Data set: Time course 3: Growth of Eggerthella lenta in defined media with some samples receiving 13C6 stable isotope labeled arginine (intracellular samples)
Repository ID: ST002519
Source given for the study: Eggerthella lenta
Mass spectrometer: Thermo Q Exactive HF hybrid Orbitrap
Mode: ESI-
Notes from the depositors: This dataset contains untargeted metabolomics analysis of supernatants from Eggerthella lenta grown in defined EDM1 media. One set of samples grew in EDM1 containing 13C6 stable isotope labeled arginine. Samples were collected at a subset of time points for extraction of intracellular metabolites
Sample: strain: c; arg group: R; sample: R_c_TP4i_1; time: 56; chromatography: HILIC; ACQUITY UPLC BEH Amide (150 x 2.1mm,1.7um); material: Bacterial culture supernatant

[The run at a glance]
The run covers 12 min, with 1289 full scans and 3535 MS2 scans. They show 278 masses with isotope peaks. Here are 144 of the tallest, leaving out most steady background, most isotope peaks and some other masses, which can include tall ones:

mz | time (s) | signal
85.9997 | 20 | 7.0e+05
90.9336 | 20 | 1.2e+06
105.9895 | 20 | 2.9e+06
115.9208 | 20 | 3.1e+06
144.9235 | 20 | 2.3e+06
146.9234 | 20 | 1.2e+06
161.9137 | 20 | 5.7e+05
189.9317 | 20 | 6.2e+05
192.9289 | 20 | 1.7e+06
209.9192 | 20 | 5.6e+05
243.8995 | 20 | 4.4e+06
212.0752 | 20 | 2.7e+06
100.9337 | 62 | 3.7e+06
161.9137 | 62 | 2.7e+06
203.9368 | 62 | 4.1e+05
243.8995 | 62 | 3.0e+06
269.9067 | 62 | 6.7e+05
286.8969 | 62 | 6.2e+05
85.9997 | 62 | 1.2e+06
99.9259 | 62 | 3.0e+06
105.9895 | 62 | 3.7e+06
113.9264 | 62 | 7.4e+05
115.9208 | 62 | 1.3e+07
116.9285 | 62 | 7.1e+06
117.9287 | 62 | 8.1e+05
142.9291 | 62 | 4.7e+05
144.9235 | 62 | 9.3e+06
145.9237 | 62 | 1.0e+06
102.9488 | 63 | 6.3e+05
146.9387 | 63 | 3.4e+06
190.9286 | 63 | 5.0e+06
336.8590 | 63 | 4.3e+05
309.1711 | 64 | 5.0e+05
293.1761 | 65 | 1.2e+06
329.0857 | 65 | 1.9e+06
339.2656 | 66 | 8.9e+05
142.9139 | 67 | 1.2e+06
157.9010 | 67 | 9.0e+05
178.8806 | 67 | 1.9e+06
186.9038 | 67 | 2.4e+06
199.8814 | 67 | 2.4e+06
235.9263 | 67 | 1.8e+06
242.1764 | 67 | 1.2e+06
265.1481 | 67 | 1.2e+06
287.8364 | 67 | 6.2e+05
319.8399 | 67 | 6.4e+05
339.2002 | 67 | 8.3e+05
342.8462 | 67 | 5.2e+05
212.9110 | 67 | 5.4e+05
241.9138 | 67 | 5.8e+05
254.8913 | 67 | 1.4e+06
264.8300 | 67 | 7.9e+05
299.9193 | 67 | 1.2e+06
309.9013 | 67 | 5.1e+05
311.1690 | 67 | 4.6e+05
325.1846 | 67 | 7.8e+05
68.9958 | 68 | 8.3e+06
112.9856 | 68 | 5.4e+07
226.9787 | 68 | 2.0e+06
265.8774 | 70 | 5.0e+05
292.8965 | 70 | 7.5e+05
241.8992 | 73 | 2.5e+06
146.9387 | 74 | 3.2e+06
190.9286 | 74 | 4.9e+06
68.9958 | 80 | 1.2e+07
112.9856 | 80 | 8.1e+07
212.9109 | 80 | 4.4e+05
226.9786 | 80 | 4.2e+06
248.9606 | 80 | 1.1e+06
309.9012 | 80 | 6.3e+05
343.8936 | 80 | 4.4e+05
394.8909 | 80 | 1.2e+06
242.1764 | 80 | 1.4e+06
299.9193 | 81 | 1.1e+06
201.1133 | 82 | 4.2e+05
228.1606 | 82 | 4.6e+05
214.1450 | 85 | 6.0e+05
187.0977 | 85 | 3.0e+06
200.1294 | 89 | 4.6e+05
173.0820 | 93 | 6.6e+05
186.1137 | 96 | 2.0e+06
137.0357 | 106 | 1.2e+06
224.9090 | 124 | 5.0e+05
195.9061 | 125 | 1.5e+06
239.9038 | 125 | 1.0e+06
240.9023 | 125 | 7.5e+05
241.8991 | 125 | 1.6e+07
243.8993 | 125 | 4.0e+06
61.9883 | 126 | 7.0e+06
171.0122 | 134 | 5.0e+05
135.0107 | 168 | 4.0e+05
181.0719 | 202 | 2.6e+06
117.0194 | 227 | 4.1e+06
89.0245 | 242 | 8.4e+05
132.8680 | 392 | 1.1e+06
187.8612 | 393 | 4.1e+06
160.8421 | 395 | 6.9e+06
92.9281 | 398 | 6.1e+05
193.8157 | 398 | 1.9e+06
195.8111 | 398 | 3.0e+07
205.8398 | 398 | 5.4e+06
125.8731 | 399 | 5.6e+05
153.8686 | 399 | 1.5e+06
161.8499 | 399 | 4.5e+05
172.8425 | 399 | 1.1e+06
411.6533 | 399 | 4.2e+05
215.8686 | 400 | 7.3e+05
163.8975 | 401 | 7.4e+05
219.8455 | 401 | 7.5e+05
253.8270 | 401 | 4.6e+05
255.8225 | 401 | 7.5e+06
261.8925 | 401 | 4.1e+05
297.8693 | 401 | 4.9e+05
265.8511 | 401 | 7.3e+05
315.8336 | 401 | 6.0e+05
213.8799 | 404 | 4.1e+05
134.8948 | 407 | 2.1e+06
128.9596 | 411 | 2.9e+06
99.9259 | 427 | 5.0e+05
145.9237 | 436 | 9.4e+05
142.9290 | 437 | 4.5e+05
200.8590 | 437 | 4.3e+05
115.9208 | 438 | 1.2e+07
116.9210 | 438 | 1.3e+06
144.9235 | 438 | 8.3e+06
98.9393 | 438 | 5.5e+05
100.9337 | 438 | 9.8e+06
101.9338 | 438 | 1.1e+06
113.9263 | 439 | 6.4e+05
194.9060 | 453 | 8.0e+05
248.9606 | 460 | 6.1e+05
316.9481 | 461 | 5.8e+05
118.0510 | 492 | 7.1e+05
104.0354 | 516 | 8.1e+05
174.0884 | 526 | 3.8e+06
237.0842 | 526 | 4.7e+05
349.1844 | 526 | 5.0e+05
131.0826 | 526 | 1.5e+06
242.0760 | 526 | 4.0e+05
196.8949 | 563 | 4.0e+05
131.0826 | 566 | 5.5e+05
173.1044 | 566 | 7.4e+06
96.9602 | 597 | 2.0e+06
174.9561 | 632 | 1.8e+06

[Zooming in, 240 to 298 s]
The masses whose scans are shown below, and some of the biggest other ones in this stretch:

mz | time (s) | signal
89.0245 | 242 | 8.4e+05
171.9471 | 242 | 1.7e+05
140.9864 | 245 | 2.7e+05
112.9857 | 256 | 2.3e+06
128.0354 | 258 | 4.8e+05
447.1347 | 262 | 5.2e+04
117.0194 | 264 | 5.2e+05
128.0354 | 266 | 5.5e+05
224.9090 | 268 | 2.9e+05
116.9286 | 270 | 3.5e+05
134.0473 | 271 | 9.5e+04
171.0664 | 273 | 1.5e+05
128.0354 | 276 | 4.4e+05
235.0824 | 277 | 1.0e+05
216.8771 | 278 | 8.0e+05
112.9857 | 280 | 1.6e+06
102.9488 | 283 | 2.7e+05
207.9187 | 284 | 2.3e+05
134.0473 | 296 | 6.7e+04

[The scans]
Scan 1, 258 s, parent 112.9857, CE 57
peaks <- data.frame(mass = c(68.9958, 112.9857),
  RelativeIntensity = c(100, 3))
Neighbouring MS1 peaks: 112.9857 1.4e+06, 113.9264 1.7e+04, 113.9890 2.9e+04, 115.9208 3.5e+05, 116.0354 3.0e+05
[M-H]- of C2HF3O2, probably Trifluoroacetic acid, O=C(O)C(F)(F)F. This scan alone may not settle the call. Confidence 0.76.
Annotated peaks:
  112.9857: precursor
  68.9958: CF3-
Possible structures for C2HF3O2 [M-H]- (probability):
  Trifluoroacetic acid, O=C(O)C(F)(F)F: 76%
  not listed: 24%

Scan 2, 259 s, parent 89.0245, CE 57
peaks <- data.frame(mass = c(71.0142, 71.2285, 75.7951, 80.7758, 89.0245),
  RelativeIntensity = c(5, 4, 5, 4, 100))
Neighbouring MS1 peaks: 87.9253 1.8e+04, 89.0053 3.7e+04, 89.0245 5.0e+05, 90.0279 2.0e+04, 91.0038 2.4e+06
Ion formula C3H5O3-; adduct and structure open. This scan alone may not settle the call.

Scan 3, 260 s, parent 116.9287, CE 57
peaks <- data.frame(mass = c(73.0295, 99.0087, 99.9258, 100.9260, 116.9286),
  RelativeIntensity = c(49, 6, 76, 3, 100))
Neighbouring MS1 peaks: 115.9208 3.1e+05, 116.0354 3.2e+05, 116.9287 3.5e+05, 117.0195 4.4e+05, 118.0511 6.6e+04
Formula: undetermined. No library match. The spectrum may be mixed.

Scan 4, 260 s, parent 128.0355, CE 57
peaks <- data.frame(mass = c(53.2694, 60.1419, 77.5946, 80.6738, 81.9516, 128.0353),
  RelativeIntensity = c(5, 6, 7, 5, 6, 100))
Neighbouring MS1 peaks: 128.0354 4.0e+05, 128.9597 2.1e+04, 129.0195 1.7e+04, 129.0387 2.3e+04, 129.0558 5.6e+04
Tentative composition C5H6NO3-. This scan alone may not settle the call.

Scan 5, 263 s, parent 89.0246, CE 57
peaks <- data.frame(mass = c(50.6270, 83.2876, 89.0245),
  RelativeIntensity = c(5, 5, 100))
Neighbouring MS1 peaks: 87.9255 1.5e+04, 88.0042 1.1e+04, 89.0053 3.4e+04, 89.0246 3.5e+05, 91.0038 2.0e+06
Ion formula C3H5O3-; adduct and structure open. This scan alone may not settle the call.

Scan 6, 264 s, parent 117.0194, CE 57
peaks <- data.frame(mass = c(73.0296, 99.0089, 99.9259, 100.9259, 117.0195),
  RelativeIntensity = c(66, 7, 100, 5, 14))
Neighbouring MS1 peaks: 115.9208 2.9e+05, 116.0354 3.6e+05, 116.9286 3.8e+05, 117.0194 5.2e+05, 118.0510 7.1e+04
[M-H]- of C4H6O4, probably Succinic acid, O=C(O)CCC(=O)O.

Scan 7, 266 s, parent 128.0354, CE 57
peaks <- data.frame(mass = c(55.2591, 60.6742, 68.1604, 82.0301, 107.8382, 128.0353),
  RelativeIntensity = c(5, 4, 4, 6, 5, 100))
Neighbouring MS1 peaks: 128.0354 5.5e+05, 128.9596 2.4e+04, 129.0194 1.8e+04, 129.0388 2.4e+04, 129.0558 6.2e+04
Ion formula C5H6NO3-; adduct and structure open. This scan alone may not settle the call.

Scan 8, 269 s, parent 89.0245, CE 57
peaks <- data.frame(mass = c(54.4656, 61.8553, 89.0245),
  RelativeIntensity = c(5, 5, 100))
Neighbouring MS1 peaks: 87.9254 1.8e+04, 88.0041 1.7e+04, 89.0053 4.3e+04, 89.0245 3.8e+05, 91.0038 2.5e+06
Ion formula C3H5O3-; adduct and structure open. This scan alone may not settle the call.

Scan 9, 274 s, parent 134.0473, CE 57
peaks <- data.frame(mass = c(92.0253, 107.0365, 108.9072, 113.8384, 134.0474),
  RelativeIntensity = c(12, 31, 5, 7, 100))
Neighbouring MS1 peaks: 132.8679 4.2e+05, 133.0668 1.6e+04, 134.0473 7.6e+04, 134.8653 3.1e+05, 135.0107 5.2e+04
Ion formula C5H4N5-; adduct and structure open. Confidence 1.00.
Annotated peaks:
  134.0474: precursor
  107.0365: C4H3N4-
  92.0253: C4H2N3-

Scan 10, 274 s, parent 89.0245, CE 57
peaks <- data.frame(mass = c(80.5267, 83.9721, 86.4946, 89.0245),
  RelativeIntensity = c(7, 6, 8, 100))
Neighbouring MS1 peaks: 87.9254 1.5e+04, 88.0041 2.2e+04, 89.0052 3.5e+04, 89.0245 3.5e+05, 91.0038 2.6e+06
Ion formula C3H5O3-; adduct and structure open. This scan alone may not settle the call.

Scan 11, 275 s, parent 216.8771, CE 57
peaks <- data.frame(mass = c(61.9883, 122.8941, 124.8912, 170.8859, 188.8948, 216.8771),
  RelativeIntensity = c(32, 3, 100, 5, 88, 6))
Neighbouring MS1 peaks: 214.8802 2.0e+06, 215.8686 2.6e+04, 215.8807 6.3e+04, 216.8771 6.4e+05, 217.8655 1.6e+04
Reads as inorganic or metal-containing ion. Confidence 0.80.

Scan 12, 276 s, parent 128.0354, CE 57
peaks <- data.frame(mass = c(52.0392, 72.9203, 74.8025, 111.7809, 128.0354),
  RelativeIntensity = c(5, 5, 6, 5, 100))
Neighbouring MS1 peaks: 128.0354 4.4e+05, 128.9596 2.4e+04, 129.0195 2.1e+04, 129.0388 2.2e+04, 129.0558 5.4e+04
Ion formula C5H6NO3-; adduct and structure open. This scan alone may not settle the call.

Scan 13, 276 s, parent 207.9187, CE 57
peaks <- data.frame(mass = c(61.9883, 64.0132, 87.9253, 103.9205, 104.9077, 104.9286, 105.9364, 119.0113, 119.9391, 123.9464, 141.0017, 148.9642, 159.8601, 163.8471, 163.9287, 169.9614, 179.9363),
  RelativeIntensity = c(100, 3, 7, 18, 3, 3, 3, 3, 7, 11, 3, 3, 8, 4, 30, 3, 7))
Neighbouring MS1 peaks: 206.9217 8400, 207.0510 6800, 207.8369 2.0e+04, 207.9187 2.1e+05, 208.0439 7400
Reads as inorganic or metal-containing ion. Confidence 0.80.

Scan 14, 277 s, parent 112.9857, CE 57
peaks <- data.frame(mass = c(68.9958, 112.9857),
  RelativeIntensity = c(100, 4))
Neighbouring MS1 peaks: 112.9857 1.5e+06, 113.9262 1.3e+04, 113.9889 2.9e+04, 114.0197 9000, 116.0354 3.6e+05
[M-H]- of C2HF3O2, probably Trifluoroacetic acid, O=C(O)C(F)(F)F. This scan alone may not settle the call. Confidence 0.76.
Annotated peaks:
  112.9857: precursor
  68.9958: CF3-
Possible structures for C2HF3O2 [M-H]- (probability):
  Trifluoroacetic acid, O=C(O)C(F)(F)F: 76%
  not listed: 24%

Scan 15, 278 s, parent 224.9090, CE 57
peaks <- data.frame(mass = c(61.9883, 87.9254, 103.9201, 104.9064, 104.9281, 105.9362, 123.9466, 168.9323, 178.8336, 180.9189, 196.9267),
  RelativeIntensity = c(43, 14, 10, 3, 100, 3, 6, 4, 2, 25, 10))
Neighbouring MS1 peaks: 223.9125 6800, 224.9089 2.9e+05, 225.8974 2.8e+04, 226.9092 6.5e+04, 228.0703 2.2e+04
Reads as inorganic or metal-containing ion. Confidence 0.80.

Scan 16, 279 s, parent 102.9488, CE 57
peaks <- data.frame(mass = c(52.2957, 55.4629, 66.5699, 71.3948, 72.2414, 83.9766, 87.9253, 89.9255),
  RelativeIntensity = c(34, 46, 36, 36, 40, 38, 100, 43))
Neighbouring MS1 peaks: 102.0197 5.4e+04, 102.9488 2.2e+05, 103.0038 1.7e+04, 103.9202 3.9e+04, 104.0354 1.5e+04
Reads as inorganic or metal-containing ion. This scan alone may not settle the call. Confidence 0.78.

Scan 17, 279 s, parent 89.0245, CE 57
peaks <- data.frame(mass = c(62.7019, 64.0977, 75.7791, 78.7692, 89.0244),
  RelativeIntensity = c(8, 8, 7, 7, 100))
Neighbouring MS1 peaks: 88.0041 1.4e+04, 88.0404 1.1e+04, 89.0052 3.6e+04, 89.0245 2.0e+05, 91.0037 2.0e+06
Tentative composition C3H5O3-. This scan alone may not settle the call.

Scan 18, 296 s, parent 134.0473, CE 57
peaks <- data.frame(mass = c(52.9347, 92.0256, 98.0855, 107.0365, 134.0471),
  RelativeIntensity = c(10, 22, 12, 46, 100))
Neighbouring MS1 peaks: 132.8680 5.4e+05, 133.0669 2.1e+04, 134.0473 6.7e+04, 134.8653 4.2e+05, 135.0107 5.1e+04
Ion formula C5H4N5-; adduct and structure open. Confidence 1.00.
Annotated peaks:
  134.0471: precursor
  107.0365: C4H3N4-
  92.0256: C4H2N3-

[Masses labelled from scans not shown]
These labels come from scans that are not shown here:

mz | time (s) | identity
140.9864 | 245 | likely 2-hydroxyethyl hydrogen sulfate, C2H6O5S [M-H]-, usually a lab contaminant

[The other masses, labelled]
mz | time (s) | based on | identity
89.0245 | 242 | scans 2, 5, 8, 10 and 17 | probably C3H5O3-
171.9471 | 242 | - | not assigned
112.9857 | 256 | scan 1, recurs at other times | likely Trifluoroacetic acid, C2HF3O2 [M-H]-, usually a lab contaminant (perhaps background, or a peak's tail)
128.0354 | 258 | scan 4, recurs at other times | tentatively C5H6NO3- (perhaps background, or a peak's tail)
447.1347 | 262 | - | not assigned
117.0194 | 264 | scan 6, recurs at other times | likely Succinic acid, C4H6O4 [M-H]- (perhaps background, or a peak's tail)
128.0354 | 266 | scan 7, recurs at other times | probably C5H6NO3- (perhaps background, or a peak's tail)
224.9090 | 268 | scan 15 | probably an inorganic or metal-containing ion
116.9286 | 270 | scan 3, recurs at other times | not assigned (perhaps background, or a peak's tail)
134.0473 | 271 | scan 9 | C5H4N5-
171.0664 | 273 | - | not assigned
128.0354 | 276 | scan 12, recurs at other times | probably C5H6NO3- (perhaps background, or a peak's tail)
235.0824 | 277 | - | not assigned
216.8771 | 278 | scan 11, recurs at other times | probably an inorganic or metal-containing ion (perhaps background, or a peak's tail)
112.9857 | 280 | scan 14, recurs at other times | likely Trifluoroacetic acid, C2HF3O2 [M-H]-, usually a lab contaminant (perhaps background, or a peak's tail)
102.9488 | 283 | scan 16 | probably an inorganic or metal-containing ion
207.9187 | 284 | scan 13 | probably an inorganic or metal-containing ion
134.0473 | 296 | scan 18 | C5H4N5-